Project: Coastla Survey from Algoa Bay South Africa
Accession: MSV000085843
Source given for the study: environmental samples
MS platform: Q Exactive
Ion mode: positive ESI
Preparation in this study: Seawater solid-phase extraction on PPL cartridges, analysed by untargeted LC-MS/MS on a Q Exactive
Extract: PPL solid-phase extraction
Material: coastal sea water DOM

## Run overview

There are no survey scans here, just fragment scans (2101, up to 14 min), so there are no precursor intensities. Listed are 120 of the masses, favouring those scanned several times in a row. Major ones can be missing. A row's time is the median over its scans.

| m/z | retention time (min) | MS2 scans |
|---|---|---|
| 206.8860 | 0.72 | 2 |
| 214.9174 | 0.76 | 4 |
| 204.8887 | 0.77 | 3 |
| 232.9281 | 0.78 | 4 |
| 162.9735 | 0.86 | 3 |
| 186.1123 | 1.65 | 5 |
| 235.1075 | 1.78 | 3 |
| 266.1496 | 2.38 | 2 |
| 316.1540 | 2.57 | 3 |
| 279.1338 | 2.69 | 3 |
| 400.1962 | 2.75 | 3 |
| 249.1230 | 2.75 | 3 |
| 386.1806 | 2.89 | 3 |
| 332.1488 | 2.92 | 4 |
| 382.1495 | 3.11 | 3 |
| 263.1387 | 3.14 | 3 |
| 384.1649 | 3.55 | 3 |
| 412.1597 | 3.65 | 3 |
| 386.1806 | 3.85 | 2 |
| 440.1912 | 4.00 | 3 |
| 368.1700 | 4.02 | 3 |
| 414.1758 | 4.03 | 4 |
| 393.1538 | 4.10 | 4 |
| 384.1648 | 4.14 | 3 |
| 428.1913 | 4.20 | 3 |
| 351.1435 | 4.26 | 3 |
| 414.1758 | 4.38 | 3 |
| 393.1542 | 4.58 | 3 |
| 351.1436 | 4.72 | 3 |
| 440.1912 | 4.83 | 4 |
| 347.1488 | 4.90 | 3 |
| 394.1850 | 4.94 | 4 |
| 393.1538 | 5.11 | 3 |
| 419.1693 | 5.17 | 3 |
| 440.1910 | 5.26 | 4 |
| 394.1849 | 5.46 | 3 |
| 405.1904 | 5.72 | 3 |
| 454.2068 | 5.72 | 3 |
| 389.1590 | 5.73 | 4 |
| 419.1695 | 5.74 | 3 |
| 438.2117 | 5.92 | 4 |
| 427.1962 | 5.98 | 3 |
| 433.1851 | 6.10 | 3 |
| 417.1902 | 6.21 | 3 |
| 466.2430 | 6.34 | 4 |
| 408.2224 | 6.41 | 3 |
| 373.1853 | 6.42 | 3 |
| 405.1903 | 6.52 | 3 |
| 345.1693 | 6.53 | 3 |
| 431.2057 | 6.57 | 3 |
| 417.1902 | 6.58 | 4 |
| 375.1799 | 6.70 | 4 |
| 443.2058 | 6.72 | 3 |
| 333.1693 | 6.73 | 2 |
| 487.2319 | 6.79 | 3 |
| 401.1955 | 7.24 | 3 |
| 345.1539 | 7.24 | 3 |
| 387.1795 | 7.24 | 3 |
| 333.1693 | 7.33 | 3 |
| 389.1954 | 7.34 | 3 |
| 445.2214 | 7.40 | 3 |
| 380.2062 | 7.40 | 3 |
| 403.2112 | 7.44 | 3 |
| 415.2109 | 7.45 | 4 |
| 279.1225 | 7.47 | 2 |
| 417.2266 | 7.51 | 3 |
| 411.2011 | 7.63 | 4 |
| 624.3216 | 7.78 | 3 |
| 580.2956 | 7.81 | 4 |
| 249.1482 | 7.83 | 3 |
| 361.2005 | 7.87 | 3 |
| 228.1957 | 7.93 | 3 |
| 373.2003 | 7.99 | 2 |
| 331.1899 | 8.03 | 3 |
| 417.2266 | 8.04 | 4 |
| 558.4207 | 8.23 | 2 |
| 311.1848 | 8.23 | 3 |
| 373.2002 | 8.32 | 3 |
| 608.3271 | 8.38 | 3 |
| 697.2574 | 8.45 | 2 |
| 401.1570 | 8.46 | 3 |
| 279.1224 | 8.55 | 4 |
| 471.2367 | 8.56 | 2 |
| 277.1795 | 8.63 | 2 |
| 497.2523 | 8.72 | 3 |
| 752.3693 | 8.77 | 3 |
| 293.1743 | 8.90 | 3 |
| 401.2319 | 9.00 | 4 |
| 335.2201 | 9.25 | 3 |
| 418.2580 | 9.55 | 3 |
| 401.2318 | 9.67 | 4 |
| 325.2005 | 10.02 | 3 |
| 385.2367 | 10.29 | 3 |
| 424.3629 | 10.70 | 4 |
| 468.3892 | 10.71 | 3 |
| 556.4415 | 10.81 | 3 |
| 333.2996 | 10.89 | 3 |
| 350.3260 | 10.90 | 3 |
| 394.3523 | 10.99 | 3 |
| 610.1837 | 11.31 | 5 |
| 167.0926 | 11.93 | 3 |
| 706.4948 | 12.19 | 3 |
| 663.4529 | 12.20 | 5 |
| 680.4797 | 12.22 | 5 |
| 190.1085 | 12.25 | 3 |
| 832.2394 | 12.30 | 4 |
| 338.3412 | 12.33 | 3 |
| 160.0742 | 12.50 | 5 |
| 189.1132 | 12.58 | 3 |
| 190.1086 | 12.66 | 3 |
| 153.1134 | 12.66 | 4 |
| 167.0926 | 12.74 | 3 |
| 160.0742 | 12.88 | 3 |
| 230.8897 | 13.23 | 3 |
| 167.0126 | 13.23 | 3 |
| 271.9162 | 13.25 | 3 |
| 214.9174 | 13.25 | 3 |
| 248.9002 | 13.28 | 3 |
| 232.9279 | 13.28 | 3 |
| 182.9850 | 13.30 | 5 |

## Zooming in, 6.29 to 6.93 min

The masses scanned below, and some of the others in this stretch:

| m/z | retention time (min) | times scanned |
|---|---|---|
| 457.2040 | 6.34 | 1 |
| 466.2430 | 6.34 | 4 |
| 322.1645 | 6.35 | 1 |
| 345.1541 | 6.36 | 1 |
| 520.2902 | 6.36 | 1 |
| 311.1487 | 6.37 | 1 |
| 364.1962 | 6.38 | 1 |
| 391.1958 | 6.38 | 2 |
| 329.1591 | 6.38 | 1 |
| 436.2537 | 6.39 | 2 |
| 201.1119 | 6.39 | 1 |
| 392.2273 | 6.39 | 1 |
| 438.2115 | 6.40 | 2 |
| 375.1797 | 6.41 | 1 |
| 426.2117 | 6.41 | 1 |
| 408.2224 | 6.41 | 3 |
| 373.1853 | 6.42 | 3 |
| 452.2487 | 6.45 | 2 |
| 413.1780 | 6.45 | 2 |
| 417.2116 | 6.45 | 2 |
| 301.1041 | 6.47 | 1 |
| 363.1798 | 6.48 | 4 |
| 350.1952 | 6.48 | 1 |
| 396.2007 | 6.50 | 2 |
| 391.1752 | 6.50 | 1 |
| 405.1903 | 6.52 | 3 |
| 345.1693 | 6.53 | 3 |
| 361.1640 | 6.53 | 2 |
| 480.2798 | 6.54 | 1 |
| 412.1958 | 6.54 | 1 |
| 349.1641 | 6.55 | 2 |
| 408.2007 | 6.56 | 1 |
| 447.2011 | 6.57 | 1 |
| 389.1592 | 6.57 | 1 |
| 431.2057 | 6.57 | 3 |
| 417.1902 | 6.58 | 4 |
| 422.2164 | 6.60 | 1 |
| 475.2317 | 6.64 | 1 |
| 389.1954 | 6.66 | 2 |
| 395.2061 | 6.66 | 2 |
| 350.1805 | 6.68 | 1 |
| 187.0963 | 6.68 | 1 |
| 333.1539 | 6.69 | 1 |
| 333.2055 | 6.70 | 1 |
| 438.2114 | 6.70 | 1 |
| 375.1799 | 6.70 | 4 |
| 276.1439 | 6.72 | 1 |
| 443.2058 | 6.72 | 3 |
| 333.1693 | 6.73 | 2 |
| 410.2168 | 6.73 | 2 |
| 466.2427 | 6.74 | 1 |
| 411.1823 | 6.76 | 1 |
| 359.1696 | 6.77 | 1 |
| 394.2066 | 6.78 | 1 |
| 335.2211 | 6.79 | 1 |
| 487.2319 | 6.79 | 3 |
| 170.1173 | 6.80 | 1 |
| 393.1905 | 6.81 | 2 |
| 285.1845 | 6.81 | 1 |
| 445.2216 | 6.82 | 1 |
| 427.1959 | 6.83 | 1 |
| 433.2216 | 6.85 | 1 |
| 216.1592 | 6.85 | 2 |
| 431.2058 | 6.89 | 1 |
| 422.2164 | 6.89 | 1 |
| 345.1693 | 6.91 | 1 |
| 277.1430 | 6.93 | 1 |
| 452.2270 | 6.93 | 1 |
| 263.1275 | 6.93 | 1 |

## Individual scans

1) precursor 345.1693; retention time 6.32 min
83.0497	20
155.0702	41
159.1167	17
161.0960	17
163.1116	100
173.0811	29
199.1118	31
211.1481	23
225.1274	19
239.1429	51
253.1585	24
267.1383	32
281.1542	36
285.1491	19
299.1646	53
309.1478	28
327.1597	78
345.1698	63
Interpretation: The ion is C20H25O5+. Confidence 1.00.
Annotated peaks: m/z 345.1698 C20H25O5+ precursor; m/z 327.1597 C20H23O4+ loss of H2O; m/z 299.1646 C19H23O3+ loss of CH2O2; m/z 285.1491 C18H21O3+ loss of C2H4O2; m/z 281.1542 C19H21O2+ loss of CH2O2 + H2O; m/z 267.1383 C18H19O2+ loss of C2H6O3; m/z 253.1585 C18H21O+ loss of C2H4O4; m/z 239.1429 C17H19O+; m/z 225.1274 C16H17O+; m/z 211.1481 C16H19+; m/z 199.1118 C14H15O+; m/z 173.0811 C8H13O4+; m/z 163.1116 C11H15O+; m/z 161.0960 C11H13O+; m/z 159.1167 C12H15+; m/z 155.0702 C8H11O3+; m/z 83.0497 C5H7O+

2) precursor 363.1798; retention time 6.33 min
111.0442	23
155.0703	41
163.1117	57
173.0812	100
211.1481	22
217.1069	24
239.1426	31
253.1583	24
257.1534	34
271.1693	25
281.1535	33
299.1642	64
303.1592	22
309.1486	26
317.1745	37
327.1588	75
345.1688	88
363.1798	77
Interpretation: Ion C20H27O6+, likely [M+H]+ of C20H26O6; structure open. Confidence 0.84.
Annotated peaks: m/z 363.1798 C20H27O6+ precursor; m/z 327.1588 C20H23O4+ loss of 2 H2O; m/z 317.1745 C19H25O4+ loss of CH2O2; m/z 309.1486 C20H21O3+ loss of 3 H2O; m/z 303.1592 C18H23O4+ loss of C2H4O2; m/z 299.1642 C19H23O3+ loss of CH2O2 + H2O; m/z 281.1535 C19H21O2+; m/z 271.1693 C18H23O2+ loss of C2H4O4; m/z 257.1534 C17H21O2+; m/z 253.1583 C18H21O+; m/z 239.1426 C17H19O+; m/z 217.1069 C10H17O5+; m/z 211.1481 C16H19+; m/z 173.0812 C8H13O4+; m/z 163.1117 C11H15O+; m/z 155.0703 C8H11O3+; m/z 111.0442 C6H7O2+

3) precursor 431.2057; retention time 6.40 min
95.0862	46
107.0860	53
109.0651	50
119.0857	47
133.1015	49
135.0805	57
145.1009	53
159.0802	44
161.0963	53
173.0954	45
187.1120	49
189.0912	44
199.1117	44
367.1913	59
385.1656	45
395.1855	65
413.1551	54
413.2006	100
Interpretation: Ion C24H31O7+, likely [M+H]+ of C24H30O7; structure open. Confidence 0.83.
Annotated peaks: m/z 395.1855 C24H27O5+ loss of 2 H2O; m/z 385.1656 C22H25O6+ loss of C2H6O; m/z 367.1913 C23H27O4+ loss of CH2O2 + H2O; m/z 199.1117 C14H15O+; m/z 189.0912 C12H13O2+; m/z 187.1120 C13H15O+; m/z 173.0954 C12H13O+; m/z 161.0963 C11H13O+; m/z 159.0802 C11H11O+; m/z 145.1009 C11H13+; m/z 135.0805 C9H11O+; m/z 133.1015 C10H13+; m/z 119.0857 C9H11+; m/z 109.0651 C7H9O+; m/z 107.0860 C8H11+; m/z 95.0862 C7H11+

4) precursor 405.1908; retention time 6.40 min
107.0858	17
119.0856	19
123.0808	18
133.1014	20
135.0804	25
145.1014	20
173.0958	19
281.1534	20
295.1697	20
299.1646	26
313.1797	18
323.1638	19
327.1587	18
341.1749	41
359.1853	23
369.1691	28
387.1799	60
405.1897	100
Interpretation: Ion C22H29O7+, likely [M+H]+ of C22H28O7; structure open. Confidence 0.87.
Annotated peaks: m/z 405.1897 C22H29O7+ precursor; m/z 387.1799 C22H27O6+ loss of H2O; m/z 359.1853 C21H27O5+ loss of CH2O2; m/z 341.1749 C21H25O4+ loss of CH2O2 + H2O; m/z 327.1587 C20H23O4+ loss of C2H6O3; m/z 323.1638 C21H23O3+; m/z 313.1797 C20H25O3+ loss of C2H4O4; m/z 299.1646 C19H23O3+; m/z 295.1697 C20H23O2+; m/z 281.1534 C19H21O2+; m/z 173.0958 C12H13O+; m/z 145.1014 C11H13+; m/z 135.0804 C9H11O+; m/z 133.1014 C10H13+; m/z 123.0808 C8H11O+; m/z 119.0856 C9H11+; m/z 107.0858 C8H11+

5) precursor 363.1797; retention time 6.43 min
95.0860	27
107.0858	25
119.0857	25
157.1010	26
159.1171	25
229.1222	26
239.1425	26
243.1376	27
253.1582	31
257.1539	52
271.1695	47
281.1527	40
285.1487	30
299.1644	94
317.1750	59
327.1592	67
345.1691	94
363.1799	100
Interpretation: Ion C20H27O6+, likely [M+H]+ of C20H26O6; structure open. Confidence 0.93.
Annotated peaks: m/z 363.1799 C20H27O6+ precursor; m/z 327.1592 C20H23O4+ loss of 2 H2O; m/z 317.1750 C19H25O4+ loss of CH2O2; m/z 299.1644 C19H23O3+ loss of CH2O2 + H2O; m/z 285.1487 C18H21O3+ loss of C2H6O3; m/z 271.1695 C18H23O2+ loss of C2H4O4; m/z 257.1539 C17H21O2+; m/z 253.1582 C18H21O+; m/z 243.1376 C16H19O2+; m/z 239.1425 C17H19O+; m/z 229.1222 C15H17O2+; m/z 159.1171 C12H15+; m/z 157.1010 C12H13+; m/z 119.0857 C9H11+; m/z 107.0858 C8H11+; m/z 95.0860 C7H11+

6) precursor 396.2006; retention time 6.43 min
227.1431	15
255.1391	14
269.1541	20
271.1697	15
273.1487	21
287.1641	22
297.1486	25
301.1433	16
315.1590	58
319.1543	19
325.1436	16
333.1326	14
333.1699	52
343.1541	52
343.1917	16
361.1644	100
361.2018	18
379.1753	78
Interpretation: Ion C20H30NO7+, likely [M+NH4]+ of C20H26O7; structure open. Confidence 0.95.
Annotated peaks: m/z 379.1753 C20H27O7+ loss of NH3; m/z 361.1644 C20H25O6+ loss of H2O + NH3; m/z 343.1541 C20H23O5+ loss of 2 H2O + NH3; m/z 333.1699 C19H25O5+ loss of CH5NO2; m/z 325.1436 C20H21O4+; m/z 319.1543 C18H23O5+ loss of C2H7NO2; m/z 315.1590 C19H23O4+; m/z 301.1433 C18H21O4+; m/z 297.1486 C19H21O3+; m/z 287.1641 C18H23O3+; m/z 273.1487 C17H21O3+; m/z 271.1697 C18H23O2+; m/z 269.1541 C18H21O2+; m/z 255.1391 C17H19O2+; m/z 227.1431 C16H19O+

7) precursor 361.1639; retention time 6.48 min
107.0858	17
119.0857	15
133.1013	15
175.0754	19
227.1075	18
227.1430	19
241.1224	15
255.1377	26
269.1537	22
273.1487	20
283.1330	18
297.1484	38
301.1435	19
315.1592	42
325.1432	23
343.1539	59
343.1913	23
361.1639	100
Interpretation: The ion is C20H25O6+. Confidence 1.00.
Annotated peaks: m/z 361.1639 C20H25O6+ precursor; m/z 343.1539 C20H23O5+ loss of H2O; m/z 325.1432 C20H21O4+ loss of 2 H2O; m/z 315.1592 C19H23O4+ loss of CH2O2; m/z 301.1435 C18H21O4+ loss of C2H4O2; m/z 297.1484 C19H21O3+ loss of CH2O2 + H2O; m/z 283.1330 C18H19O3+ loss of C2H6O3; m/z 273.1487 C17H21O3+ loss of C3H4O3; m/z 269.1537 C18H21O2+ loss of C2H4O4; m/z 255.1377 C17H19O2+; m/z 241.1224 C16H17O2+; m/z 227.1430 C16H19O+; m/z 227.1075 C15H15O2+; m/z 175.0754 C11H11O2+; m/z 133.1013 C10H13+; m/z 119.0857 C9H11+; m/z 107.0858 C8H11+

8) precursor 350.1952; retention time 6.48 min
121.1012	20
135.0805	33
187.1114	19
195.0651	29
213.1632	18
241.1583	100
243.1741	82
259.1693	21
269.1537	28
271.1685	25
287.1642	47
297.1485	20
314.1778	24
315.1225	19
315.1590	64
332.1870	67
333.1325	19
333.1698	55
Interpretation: Neutral losses: NH3 to 333.1698, H2O + NH3 to 315.1590. Small ions: 135.0805 C9H11O+, 121.1012 C9H13+.

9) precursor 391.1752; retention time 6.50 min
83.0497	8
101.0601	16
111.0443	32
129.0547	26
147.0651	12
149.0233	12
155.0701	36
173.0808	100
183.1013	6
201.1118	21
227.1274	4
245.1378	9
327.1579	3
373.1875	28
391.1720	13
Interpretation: The ion is C21H27O7+. A better scan would help confirm this. Confidence 0.94.
Annotated peaks: m/z 391.1720 C21H27O7+ precursor; m/z 245.1378 C12H21O5+; m/z 227.1274 C12H19O4+; m/z 201.1118 C10H17O4+; m/z 183.1013 C10H15O3+; m/z 173.0808 C8H13O4+; m/z 155.0701 C8H11O3+; m/z 149.0233 C8H5O3+; m/z 147.0651 C6H11O4+; m/z 129.0547 C6H9O3+; m/z 111.0443 C6H7O2+; m/z 101.0601 C5H9O2+; m/z 83.0497 C5H7O+

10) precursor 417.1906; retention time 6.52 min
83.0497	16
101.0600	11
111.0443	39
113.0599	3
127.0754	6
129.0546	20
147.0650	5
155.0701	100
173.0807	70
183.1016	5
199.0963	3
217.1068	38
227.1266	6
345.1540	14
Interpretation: The ion is C23H29O7+. Confidence 0.98.
Annotated peaks: m/z 217.1068 C10H17O5+; m/z 183.1016 C10H15O3+; m/z 173.0807 C8H13O4+; m/z 155.0701 C8H11O3+; m/z 147.0650 C6H11O4+; m/z 129.0546 C6H9O3+; m/z 127.0754 C7H11O2+; m/z 111.0443 C6H7O2+; m/z 101.0600 C5H9O2+; m/z 83.0497 C5H7O+

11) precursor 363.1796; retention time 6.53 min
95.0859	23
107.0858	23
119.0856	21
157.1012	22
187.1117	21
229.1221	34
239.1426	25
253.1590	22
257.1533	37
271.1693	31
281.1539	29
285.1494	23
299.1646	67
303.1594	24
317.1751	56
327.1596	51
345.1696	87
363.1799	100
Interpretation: Ion C20H27O6+, likely [M+H]+ of C20H26O6; structure open. Confidence 0.92.
Annotated peaks: m/z 363.1799 C20H27O6+ precursor; m/z 345.1696 C20H25O5+ loss of H2O; m/z 327.1596 C20H23O4+ loss of 2 H2O; m/z 317.1751 C19H25O4+ loss of CH2O2; m/z 303.1594 C18H23O4+ loss of C2H4O2; m/z 299.1646 C19H23O3+ loss of CH2O2 + H2O; m/z 285.1494 C18H21O3+ loss of C2H6O3; m/z 281.1539 C19H21O2+; m/z 271.1693 C18H23O2+ loss of C2H4O4; m/z 257.1533 C17H21O2+; m/z 253.1590 C18H21O+; m/z 239.1426 C17H19O+; m/z 229.1221 C15H17O2+; m/z 187.1117 C13H15O+; m/z 157.1012 C12H13+; m/z 119.0856 C9H11+; m/z 107.0858 C8H11+; m/z 95.0859 C7H11+

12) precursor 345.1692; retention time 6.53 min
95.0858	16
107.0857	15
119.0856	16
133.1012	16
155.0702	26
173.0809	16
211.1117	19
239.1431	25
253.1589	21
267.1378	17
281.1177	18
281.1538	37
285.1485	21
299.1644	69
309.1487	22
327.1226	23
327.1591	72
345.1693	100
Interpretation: The ion is C20H25O5+. Confidence 1.00.
Annotated peaks: m/z 345.1693 C20H25O5+ precursor; m/z 327.1591 C20H23O4+ loss of H2O; m/z 309.1487 C20H21O3+ loss of 2 H2O; m/z 299.1644 C19H23O3+ loss of CH2O2; m/z 285.1485 C18H21O3+ loss of C2H4O2; m/z 281.1538 C19H21O2+ loss of CH2O2 + H2O; m/z 281.1177 C18H17O3+; m/z 267.1378 C18H19O2+ loss of C2H6O3; m/z 253.1589 C18H21O+ loss of C2H4O4; m/z 239.1431 C17H19O+; m/z 211.1117 C15H15O+; m/z 173.0809 C8H13O4+; m/z 155.0702 C8H11O3+; m/z 133.1012 C10H13+; m/z 119.0856 C9H11+; m/z 107.0857 C8H11+; m/z 95.0858 C7H11+

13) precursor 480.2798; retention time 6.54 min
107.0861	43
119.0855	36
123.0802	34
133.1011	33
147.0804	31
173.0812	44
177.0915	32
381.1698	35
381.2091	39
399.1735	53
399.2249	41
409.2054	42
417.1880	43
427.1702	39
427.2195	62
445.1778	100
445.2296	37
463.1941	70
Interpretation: Small ions: 173.0812 C8H13O4+, 147.0804 C10H11O+, 133.1011 C10H13+, 123.0802 C8H11O+, 119.0855 C9H11+, 107.0861 C8H11+.

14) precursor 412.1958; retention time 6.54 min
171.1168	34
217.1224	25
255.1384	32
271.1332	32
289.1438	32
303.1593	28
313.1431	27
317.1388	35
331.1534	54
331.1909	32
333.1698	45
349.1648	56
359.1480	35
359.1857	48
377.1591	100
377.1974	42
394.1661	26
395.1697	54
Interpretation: Ion C20H30NO8+, likely [M+NH4]+ of C20H26O8; structure open. Confidence 0.94.
Annotated peaks: m/z 395.1697 C20H27O8+ loss of NH3; m/z 377.1591 C20H25O7+ loss of H2O + NH3; m/z 349.1648 C19H25O6+ loss of CH5NO2; m/z 333.1698 C19H25O5+ loss of CH5NO3; m/z 317.1388 C18H21O5+; m/z 313.1431 C19H21O4+; m/z 303.1593 C18H23O4+; m/z 289.1438 C17H21O4+; m/z 271.1332 C17H19O3+; m/z 255.1384 C17H19O2+; m/z 217.1224 C14H17O2+; m/z 171.1168 C13H15+

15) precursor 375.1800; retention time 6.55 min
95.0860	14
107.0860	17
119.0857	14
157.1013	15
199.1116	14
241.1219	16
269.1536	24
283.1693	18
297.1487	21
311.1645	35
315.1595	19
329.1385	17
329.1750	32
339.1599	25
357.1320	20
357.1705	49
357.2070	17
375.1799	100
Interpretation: The ion is C21H27O6+. Confidence 1.00.
Annotated peaks: m/z 375.1799 C21H27O6+ precursor; m/z 357.1705 C21H25O5+ loss of H2O; m/z 339.1599 C21H23O4+ loss of 2 H2O; m/z 329.1750 C20H25O4+ loss of CH2O2; m/z 329.1385 C19H21O5+ loss of C2H6O; m/z 315.1595 C19H23O4+ loss of C2H4O2; m/z 311.1645 C20H23O3+ loss of CH2O2 + H2O; m/z 297.1487 C19H21O3+ loss of C2H6O3; m/z 283.1693 C19H23O2+ loss of C2H4O4; m/z 269.1536 C18H21O2+; m/z 241.1219 C16H17O2+; m/z 199.1116 C14H15O+; m/z 157.1013 C12H13+; m/z 119.0857 C9H11+; m/z 107.0860 C8H11+; m/z 95.0860 C7H11+

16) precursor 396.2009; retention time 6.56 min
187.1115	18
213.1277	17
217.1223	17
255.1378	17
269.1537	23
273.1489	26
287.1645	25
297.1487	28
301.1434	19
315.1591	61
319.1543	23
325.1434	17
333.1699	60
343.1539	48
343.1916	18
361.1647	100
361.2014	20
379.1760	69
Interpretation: Ion C20H30NO7+, likely [M+NH4]+ of C20H26O7; structure open. Confidence 0.93.
Annotated peaks: m/z 379.1760 C20H27O7+ loss of NH3; m/z 361.1647 C20H25O6+ loss of H2O + NH3; m/z 343.1539 C20H23O5+ loss of 2 H2O + NH3; m/z 333.1699 C19H25O5+ loss of CH5NO2; m/z 325.1434 C20H21O4+; m/z 319.1543 C18H23O5+ loss of C2H7NO2; m/z 315.1591 C19H23O4+; m/z 301.1434 C18H21O4+; m/z 297.1487 C19H21O3+; m/z 287.1645 C18H23O3+; m/z 273.1489 C17H21O3+; m/z 269.1537 C18H21O2+; m/z 255.1378 C17H19O2+; m/z 217.1223 C14H17O2+; m/z 213.1277 C15H17O+; m/z 187.1115 C13H15O+

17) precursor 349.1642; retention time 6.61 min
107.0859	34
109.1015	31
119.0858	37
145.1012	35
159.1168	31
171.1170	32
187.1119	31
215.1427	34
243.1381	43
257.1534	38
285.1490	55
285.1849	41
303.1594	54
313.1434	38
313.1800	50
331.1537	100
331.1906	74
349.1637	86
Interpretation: Ion C19H25O6+, likely [M+H]+ of C19H24O6; structure open. Confidence 0.88.
Annotated peaks: m/z 349.1637 C19H25O6+ precursor; m/z 331.1537 C19H23O5+ loss of H2O; m/z 313.1434 C19H21O4+ loss of 2 H2O; m/z 303.1594 C18H23O4+ loss of CH2O2; m/z 285.1490 C18H21O3+ loss of CH2O2 + H2O; m/z 257.1534 C17H21O2+ loss of C2H4O4; m/z 243.1381 C16H19O2+; m/z 215.1427 C15H19O+; m/z 187.1119 C13H15O+; m/z 171.1170 C13H15+; m/z 159.1168 C12H15+; m/z 145.1012 C11H13+; m/z 119.0858 C9H11+; m/z 109.1015 C8H13+; m/z 107.0859 C8H11+

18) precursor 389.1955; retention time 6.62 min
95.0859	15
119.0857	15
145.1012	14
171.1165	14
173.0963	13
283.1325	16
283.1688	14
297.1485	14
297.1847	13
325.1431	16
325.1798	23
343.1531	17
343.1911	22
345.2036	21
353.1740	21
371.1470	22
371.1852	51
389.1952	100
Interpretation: Ion C22H29O6+, likely [M+H]+ of C22H28O6; structure open. Confidence 0.85.
Annotated peaks: m/z 389.1952 C22H29O6+ precursor; m/z 371.1852 C22H27O5+ loss of H2O; m/z 343.1911 C21H27O4+ loss of CH2O2; m/z 325.1798 C21H25O3+ loss of CH2O2 + H2O; m/z 325.1431 C20H21O4+; m/z 297.1847 C20H25O2+ loss of C2H4O4; m/z 297.1485 C19H21O3+ loss of C3H8O3; m/z 283.1688 C19H23O2+; m/z 283.1325 C18H19O3+; m/z 173.0963 C12H13O+; m/z 171.1165 C13H15+; m/z 145.1012 C11H13+; m/z 119.0857 C9H11+; m/z 95.0859 C7H11+
Candidates for C22H28O6 [M+H]+, with the chance of each: Quassin, COC1=CC(C)C2CC3OC(=O)CC4C(C)=C(OC)C(=O)C(C2(C)C1=O)C34C: 44%; COC1=CC(C)C2CC3OC(=O)C=C4C(C)C5OCOC5C(C43C)C2(C)C1=O: 6%; COC1=CC(C)C2CC3OC(=O)CC4C(C)=C(CO)C(=O)C(C2(C)C1=O)C34C: 4%; CC(C)C1(C)CC2OC23C2(C)CCC4=C(COC4=O)C2CC2OC23C1(O)C=O: 3%; something else: 43%

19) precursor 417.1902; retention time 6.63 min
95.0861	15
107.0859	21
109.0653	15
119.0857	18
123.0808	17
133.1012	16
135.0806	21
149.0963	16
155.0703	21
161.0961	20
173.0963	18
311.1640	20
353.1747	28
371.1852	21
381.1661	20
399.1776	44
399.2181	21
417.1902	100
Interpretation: The ion is C23H29O7+. Confidence 1.00.
Annotated peaks: m/z 417.1902 C23H29O7+ precursor; m/z 371.1852 C22H27O5+ loss of CH2O2; m/z 353.1747 C22H25O4+ loss of CH2O2 + H2O; m/z 311.1640 C20H23O3+; m/z 173.0963 C12H13O+; m/z 161.0961 C11H13O+; m/z 155.0703 C8H11O3+; m/z 149.0963 C10H13O+; m/z 135.0806 C9H11O+; m/z 133.1012 C10H13+; m/z 123.0808 C8H11O+; m/z 119.0857 C9H11+; m/z 109.0653 C7H9O+; m/z 107.0859 C8H11+; m/z 95.0861 C7H11+

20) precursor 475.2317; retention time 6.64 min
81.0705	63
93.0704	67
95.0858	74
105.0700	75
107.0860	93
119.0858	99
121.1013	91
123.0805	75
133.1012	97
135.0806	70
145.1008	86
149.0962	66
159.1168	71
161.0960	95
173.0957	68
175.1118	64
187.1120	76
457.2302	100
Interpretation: Best ion formula, uncertain: C26H35O8+. Confidence 0.60.
Annotated peaks: m/z 187.1120 C13H15O+; m/z 175.1118 C12H15O+; m/z 173.0957 C12H13O+; m/z 161.0960 C11H13O+; m/z 159.1168 C12H15+; m/z 149.0962 C10H13O+; m/z 145.1008 C11H13+; m/z 135.0806 C9H11O+; m/z 133.1012 C10H13+; m/z 123.0805 C8H11O+; m/z 121.1013 C9H13+; m/z 119.0858 C9H11+; m/z 107.0860 C8H11+; m/z 105.0700 C8H9+; m/z 95.0858 C7H11+; m/z 93.0704 C7H9+; m/z 81.0705 C6H9+

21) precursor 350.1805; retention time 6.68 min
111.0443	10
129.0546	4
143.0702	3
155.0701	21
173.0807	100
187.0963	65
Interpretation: The ion is C15H28NO8+. Confidence 0.99.
Annotated peaks: m/z 187.0963 C9H15O4+; m/z 173.0807 C8H13O4+; m/z 155.0701 C8H11O3+; m/z 129.0546 C6H9O3+; m/z 111.0443 C6H7O2+

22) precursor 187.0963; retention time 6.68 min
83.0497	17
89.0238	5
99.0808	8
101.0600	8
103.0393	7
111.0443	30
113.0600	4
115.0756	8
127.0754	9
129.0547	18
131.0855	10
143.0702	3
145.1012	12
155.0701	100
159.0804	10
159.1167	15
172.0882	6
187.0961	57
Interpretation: Ion C9H15O4+, likely [M+H]+ of C9H14O4; structure open. Confidence 0.73.
Annotated peaks: m/z 187.0961 C9H15O4+ precursor; m/z 155.0701 C8H11O3+ loss of CH4O; m/z 129.0547 C6H9O3+ loss of C3H6O; m/z 127.0754 C7H11O2+ loss of C2H4O2; m/z 115.0756 C6H11O2+ loss of C3H4O2; m/z 111.0443 C6H7O2+ loss of C3H8O2; m/z 103.0393 C4H7O3+ loss of C5H8O; m/z 101.0600 C5H9O2+ loss of C4H6O2; m/z 99.0808 C6H11O+ loss of C3H4O3; m/z 89.0238 C3H5O3+ loss of C6H10O; m/z 83.0497 C5H7O+

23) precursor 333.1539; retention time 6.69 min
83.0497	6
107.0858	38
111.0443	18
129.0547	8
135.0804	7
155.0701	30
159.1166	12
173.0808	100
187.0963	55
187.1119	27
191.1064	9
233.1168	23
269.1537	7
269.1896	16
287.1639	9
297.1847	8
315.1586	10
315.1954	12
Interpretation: The ion is C15H25O8+. This ion alone may not settle the call. Confidence 0.96.
Annotated peaks: m/z 233.1168 C14H17O3+; m/z 191.1064 C12H15O2+; m/z 187.1119 C13H15O+; m/z 187.0963 C9H15O4+; m/z 173.0808 C8H13O4+; m/z 159.1166 C12H15+; m/z 155.0701 C8H11O3+; m/z 135.0804 C9H11O+; m/z 129.0547 C6H9O3+; m/z 111.0443 C6H7O2+; m/z 107.0858 C8H11+; m/z 83.0497 C5H7O+

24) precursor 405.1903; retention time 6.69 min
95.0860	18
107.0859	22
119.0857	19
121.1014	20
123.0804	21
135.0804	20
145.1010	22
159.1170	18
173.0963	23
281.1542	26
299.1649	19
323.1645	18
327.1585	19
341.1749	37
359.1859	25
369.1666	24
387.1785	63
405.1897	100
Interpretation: Ion C22H29O7+, likely [M+H]+ of C22H28O7; structure open. Confidence 0.87.
Annotated peaks: m/z 405.1897 C22H29O7+ precursor; m/z 359.1859 C21H27O5+ loss of CH2O2; m/z 341.1749 C21H25O4+ loss of CH2O2 + H2O; m/z 323.1645 C21H23O3+; m/z 299.1649 C19H23O3+; m/z 281.1542 C19H21O2+; m/z 173.0963 C12H13O+; m/z 159.1170 C12H15+; m/z 145.1010 C11H13+; m/z 135.0804 C9H11O+; m/z 123.0804 C8H11O+; m/z 121.1014 C9H13+; m/z 119.0857 C9H11+; m/z 107.0859 C8H11+; m/z 95.0860 C7H11+

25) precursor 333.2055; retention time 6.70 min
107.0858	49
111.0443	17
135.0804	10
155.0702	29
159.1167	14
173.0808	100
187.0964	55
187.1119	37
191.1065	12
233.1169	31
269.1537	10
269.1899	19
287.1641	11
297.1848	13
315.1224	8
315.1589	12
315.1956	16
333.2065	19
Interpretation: The ion is C20H29O4+. Confidence 0.99.
Annotated peaks: m/z 333.2065 C20H29O4+ precursor; m/z 315.1956 C20H27O3+ loss of H2O; m/z 297.1848 C20H25O2+ loss of 2 H2O; m/z 287.1641 C18H23O3+ loss of C2H6O; m/z 269.1899 C19H25O+ loss of CH2O2 + H2O; m/z 269.1537 C18H21O2+; m/z 233.1169 C14H17O3+; m/z 191.1065 C12H15O2+; m/z 187.1119 C13H15O+; m/z 187.0964 C9H15O4+; m/z 173.0808 C8H13O4+; m/z 159.1167 C12H15+; m/z 155.0702 C8H11O3+; m/z 135.0804 C9H11O+; m/z 111.0443 C6H7O2+; m/z 107.0858 C8H11+

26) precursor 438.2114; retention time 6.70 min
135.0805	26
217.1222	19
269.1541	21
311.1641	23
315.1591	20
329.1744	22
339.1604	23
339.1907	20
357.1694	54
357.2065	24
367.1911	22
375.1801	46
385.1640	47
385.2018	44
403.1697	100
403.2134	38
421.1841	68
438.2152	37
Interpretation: Ion C22H32NO8+, likely [M+NH4]+ of C22H28O8; structure open. Confidence 0.95.
Annotated peaks: m/z 438.2152 C22H32NO8+ precursor; m/z 375.1801 C21H27O6+ loss of CH5NO2; m/z 357.1694 C21H25O5+; m/z 339.1604 C21H23O4+; m/z 329.1744 C20H25O4+; m/z 315.1591 C19H23O4+; m/z 311.1641 C20H23O3+; m/z 269.1541 C18H21O2+; m/z 217.1222 C14H17O2+; m/z 135.0805 C9H11O+

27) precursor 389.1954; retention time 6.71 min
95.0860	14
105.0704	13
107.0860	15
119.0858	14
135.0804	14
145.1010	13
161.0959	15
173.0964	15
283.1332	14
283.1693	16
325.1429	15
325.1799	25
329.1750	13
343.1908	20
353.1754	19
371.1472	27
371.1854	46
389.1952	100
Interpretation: The ion is C22H29O6+. Confidence 1.00.
Annotated peaks: m/z 389.1952 C22H29O6+ precursor; m/z 371.1854 C22H27O5+ loss of H2O; m/z 353.1754 C22H25O4+ loss of 2 H2O; m/z 343.1908 C21H27O4+ loss of CH2O2; m/z 329.1750 C20H25O4+ loss of C2H4O2; m/z 325.1799 C21H25O3+ loss of CH2O2 + H2O; m/z 283.1693 C19H23O2+; m/z 283.1332 C18H19O3+; m/z 173.0964 C12H13O+; m/z 161.0959 C11H13O+; m/z 145.1010 C11H13+; m/z 135.0804 C9H11O+; m/z 119.0858 C9H11+; m/z 107.0860 C8H11+; m/z 105.0704 C8H9+; m/z 95.0860 C7H11+

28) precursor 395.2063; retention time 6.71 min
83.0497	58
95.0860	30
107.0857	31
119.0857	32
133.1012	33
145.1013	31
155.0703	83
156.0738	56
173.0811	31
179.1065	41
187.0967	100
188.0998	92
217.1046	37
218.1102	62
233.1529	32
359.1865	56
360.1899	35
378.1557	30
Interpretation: Neutral losses: 2 H2O to 359.1865. Small ions: 173.0811 C8H13O4+, 155.0703 C8H11O3+, 145.1013 C11H13+, 133.1012 C10H13+, 119.0857 C9H11+, 107.0857 C8H11+, 95.0860 C7H11+, 83.0497 C5H7O+.

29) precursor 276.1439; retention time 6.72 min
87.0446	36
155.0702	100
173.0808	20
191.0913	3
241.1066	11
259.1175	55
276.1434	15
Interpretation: The ion is C12H22NO6+. Confidence 1.00.
Annotated peaks: m/z 276.1434 C12H22NO6+ precursor; m/z 259.1175 C12H19O6+ loss of NH3; m/z 241.1066 C12H17O5+ loss of H2O + NH3; m/z 173.0808 C8H13O4+; m/z 155.0702 C8H11O3+; m/z 87.0446 C4H7O2+

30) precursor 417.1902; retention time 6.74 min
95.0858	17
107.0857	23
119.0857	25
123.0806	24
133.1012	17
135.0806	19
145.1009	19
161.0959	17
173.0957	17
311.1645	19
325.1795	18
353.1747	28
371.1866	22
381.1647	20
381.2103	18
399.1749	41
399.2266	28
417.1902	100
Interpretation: Best ion formula, uncertain: C23H29O7+. Confidence 0.58.
Annotated peaks: m/z 417.1902 C23H29O7+ precursor; m/z 371.1866 C22H27O5+ loss of CH2O2; m/z 353.1747 C22H25O4+ loss of CH2O2 + H2O; m/z 325.1795 C21H25O3+ loss of C2H4O4; m/z 311.1645 C20H23O3+; m/z 173.0957 C12H13O+; m/z 161.0959 C11H13O+; m/z 145.1009 C11H13+; m/z 135.0806 C9H11O+; m/z 133.1012 C10H13+; m/z 123.0806 C8H11O+; m/z 119.0857 C9H11+; m/z 107.0857 C8H11+; m/z 95.0858 C7H11+

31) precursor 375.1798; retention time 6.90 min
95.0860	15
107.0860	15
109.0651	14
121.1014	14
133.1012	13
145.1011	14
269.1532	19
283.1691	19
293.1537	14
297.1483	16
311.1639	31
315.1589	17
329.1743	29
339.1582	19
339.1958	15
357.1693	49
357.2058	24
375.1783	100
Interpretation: Neutral losses: H2O to 357.1693, CH2O2 to 329.1743, C2H4O2 to 315.1589, CH2O2 + H2O to 311.1639. Small ions: 145.1011 C11H13+, 133.1012 C10H13+, 121.1014 C9H13+, 109.0651 C7H9O+, 107.0860 C8H11+, 95.0860 C7H11+.

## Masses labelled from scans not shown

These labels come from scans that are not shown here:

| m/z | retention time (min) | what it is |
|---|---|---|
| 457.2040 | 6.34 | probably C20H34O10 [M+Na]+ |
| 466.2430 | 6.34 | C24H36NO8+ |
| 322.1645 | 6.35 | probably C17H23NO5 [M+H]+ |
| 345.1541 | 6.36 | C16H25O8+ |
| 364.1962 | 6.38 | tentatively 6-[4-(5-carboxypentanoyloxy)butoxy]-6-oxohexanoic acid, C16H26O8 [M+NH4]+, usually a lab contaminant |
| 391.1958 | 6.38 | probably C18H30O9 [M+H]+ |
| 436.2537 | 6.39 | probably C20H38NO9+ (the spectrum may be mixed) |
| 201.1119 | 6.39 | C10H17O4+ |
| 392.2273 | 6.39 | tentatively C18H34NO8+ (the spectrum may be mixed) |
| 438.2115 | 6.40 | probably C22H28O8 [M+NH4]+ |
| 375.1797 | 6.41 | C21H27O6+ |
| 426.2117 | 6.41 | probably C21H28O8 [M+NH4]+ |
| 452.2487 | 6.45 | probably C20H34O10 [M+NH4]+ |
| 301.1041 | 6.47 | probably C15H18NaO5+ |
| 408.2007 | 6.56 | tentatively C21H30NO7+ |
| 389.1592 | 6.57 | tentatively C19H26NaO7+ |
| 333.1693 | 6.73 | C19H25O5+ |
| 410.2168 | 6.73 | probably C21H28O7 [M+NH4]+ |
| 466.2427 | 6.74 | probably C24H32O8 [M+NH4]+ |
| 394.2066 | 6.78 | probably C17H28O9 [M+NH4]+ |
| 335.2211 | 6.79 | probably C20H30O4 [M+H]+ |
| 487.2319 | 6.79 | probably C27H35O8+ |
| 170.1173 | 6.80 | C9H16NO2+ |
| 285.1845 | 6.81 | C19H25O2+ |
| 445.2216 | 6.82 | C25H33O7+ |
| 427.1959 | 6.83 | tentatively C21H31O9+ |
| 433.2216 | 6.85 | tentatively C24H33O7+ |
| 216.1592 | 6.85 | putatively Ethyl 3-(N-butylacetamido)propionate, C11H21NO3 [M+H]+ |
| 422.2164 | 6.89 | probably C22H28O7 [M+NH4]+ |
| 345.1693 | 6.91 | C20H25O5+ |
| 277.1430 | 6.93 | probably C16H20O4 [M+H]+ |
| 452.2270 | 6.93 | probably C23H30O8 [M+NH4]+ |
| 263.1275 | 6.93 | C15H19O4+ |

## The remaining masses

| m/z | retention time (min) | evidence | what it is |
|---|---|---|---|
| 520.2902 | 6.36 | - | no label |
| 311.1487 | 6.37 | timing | probably [M+H-2H2O]+ of the molecule that gives 364.1962 (C16H26O8), usually a lab contaminant |
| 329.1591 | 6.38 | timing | probably [M+H-H2O]+ of the molecule that gives 364.1962 (C16H26O8), usually a lab contaminant |
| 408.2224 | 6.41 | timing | probably [M+NH4]+ of the molecule that gives 391.1958 (C18H30O9) |
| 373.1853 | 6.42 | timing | probably [M+H-H2O]+ of the molecule that gives 391.1958 (C18H30O9) |
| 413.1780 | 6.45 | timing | probably [M+Na]+ of the molecule that gives 391.1958 (C18H30O9) |
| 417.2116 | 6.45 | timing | probably [M+H-H2O]+ of the molecule that gives 452.2487 (C20H34O10) |
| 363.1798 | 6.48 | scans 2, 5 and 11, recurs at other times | probably C20H26O6 [M+H]+ (perhaps background, or a peak's tail) |
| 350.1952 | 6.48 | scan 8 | no label |
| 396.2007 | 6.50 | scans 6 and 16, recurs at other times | probably C20H26O7 [M+NH4]+ (perhaps background, or a peak's tail) |
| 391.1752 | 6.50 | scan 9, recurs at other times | probably C21H27O7+ (perhaps background, or a peak's tail) |
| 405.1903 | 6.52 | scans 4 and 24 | probably C22H28O7 [M+H]+ |
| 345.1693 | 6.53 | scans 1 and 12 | C20H25O5+ |
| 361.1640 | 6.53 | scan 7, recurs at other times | C20H25O6+ (perhaps background, or a peak's tail) |
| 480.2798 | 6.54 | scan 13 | no label |
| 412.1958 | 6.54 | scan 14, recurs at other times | probably C20H26O8 [M+NH4]+ (perhaps background, or a peak's tail) |
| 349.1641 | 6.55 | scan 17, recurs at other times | probably C19H24O6 [M+H]+ (perhaps background, or a peak's tail) |
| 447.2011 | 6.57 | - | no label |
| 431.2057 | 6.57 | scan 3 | probably C24H30O7 [M+H]+ |
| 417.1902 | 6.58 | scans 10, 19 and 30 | C23H29O7+ |
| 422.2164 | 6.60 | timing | probably [M+NH4]+ of the molecule that gives 405.1903 (C22H28O7) |
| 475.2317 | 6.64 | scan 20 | tentatively C26H35O8+ |
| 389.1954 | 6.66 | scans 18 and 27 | probably C22H28O6 [M+H]+ |
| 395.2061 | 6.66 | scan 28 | no label |
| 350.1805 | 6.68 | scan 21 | C15H28NO8+ |
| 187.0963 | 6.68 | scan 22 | probably C9H14O4 [M+H]+ |
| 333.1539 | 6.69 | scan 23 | probably C15H25O8+ |
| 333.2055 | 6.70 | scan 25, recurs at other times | C20H29O4+ (perhaps background, or a peak's tail) |
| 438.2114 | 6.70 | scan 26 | probably C22H28O8 [M+NH4]+ |
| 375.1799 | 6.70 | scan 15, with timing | probably [M+H-H2O]+ of the molecule that gives 410.2168 (C21H28O7) |
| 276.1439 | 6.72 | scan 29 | C12H22NO6+ |
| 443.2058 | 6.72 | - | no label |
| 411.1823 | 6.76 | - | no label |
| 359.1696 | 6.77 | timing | probably [M+H-H2O]+ of the molecule that gives 394.2066 (C17H28O9) |
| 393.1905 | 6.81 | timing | probably [M+H]+ of the molecule that gives 410.2168 (C21H28O7) |
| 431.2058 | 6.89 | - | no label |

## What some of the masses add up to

- At 6.38 min, 3 masses probably come from one molecule, tentatively 6-[4-(5-carboxypentanoyloxy)butoxy]-6-oxohexanoic acid (C16H26O8), usually a lab contaminant: 364.1962 [M+NH4]+, 329.1591 [M+H-H2O]+ and 311.1487 [M+H-2H2O]+.
- At 6.38 min, 4 masses probably come from one molecule, C18H30O9: 391.1958 [M+H]+, 413.1780 [M+Na]+, 408.2224 [M+NH4]+ and 373.1853 [M+H-H2O]+.
- At 6.45 min, 2 masses probably come from one molecule, C20H34O10: 452.2487 [M+NH4]+ and 417.2116 [M+H-H2O]+.
- At 6.52 min, 2 masses probably come from one molecule, C22H28O7: 405.1903 [M+H]+ and 422.2164 [M+NH4]+.
- At 6.73 min, 3 masses probably come from one molecule, C21H28O7: 410.2168 [M+NH4]+, 393.1905 [M+H]+ and 375.1799 [M+H-H2O]+.
- At 6.78 min, 2 masses probably come from one molecule, C17H28O9: 394.2066 [M+NH4]+ and 359.1696 [M+H-H2O]+.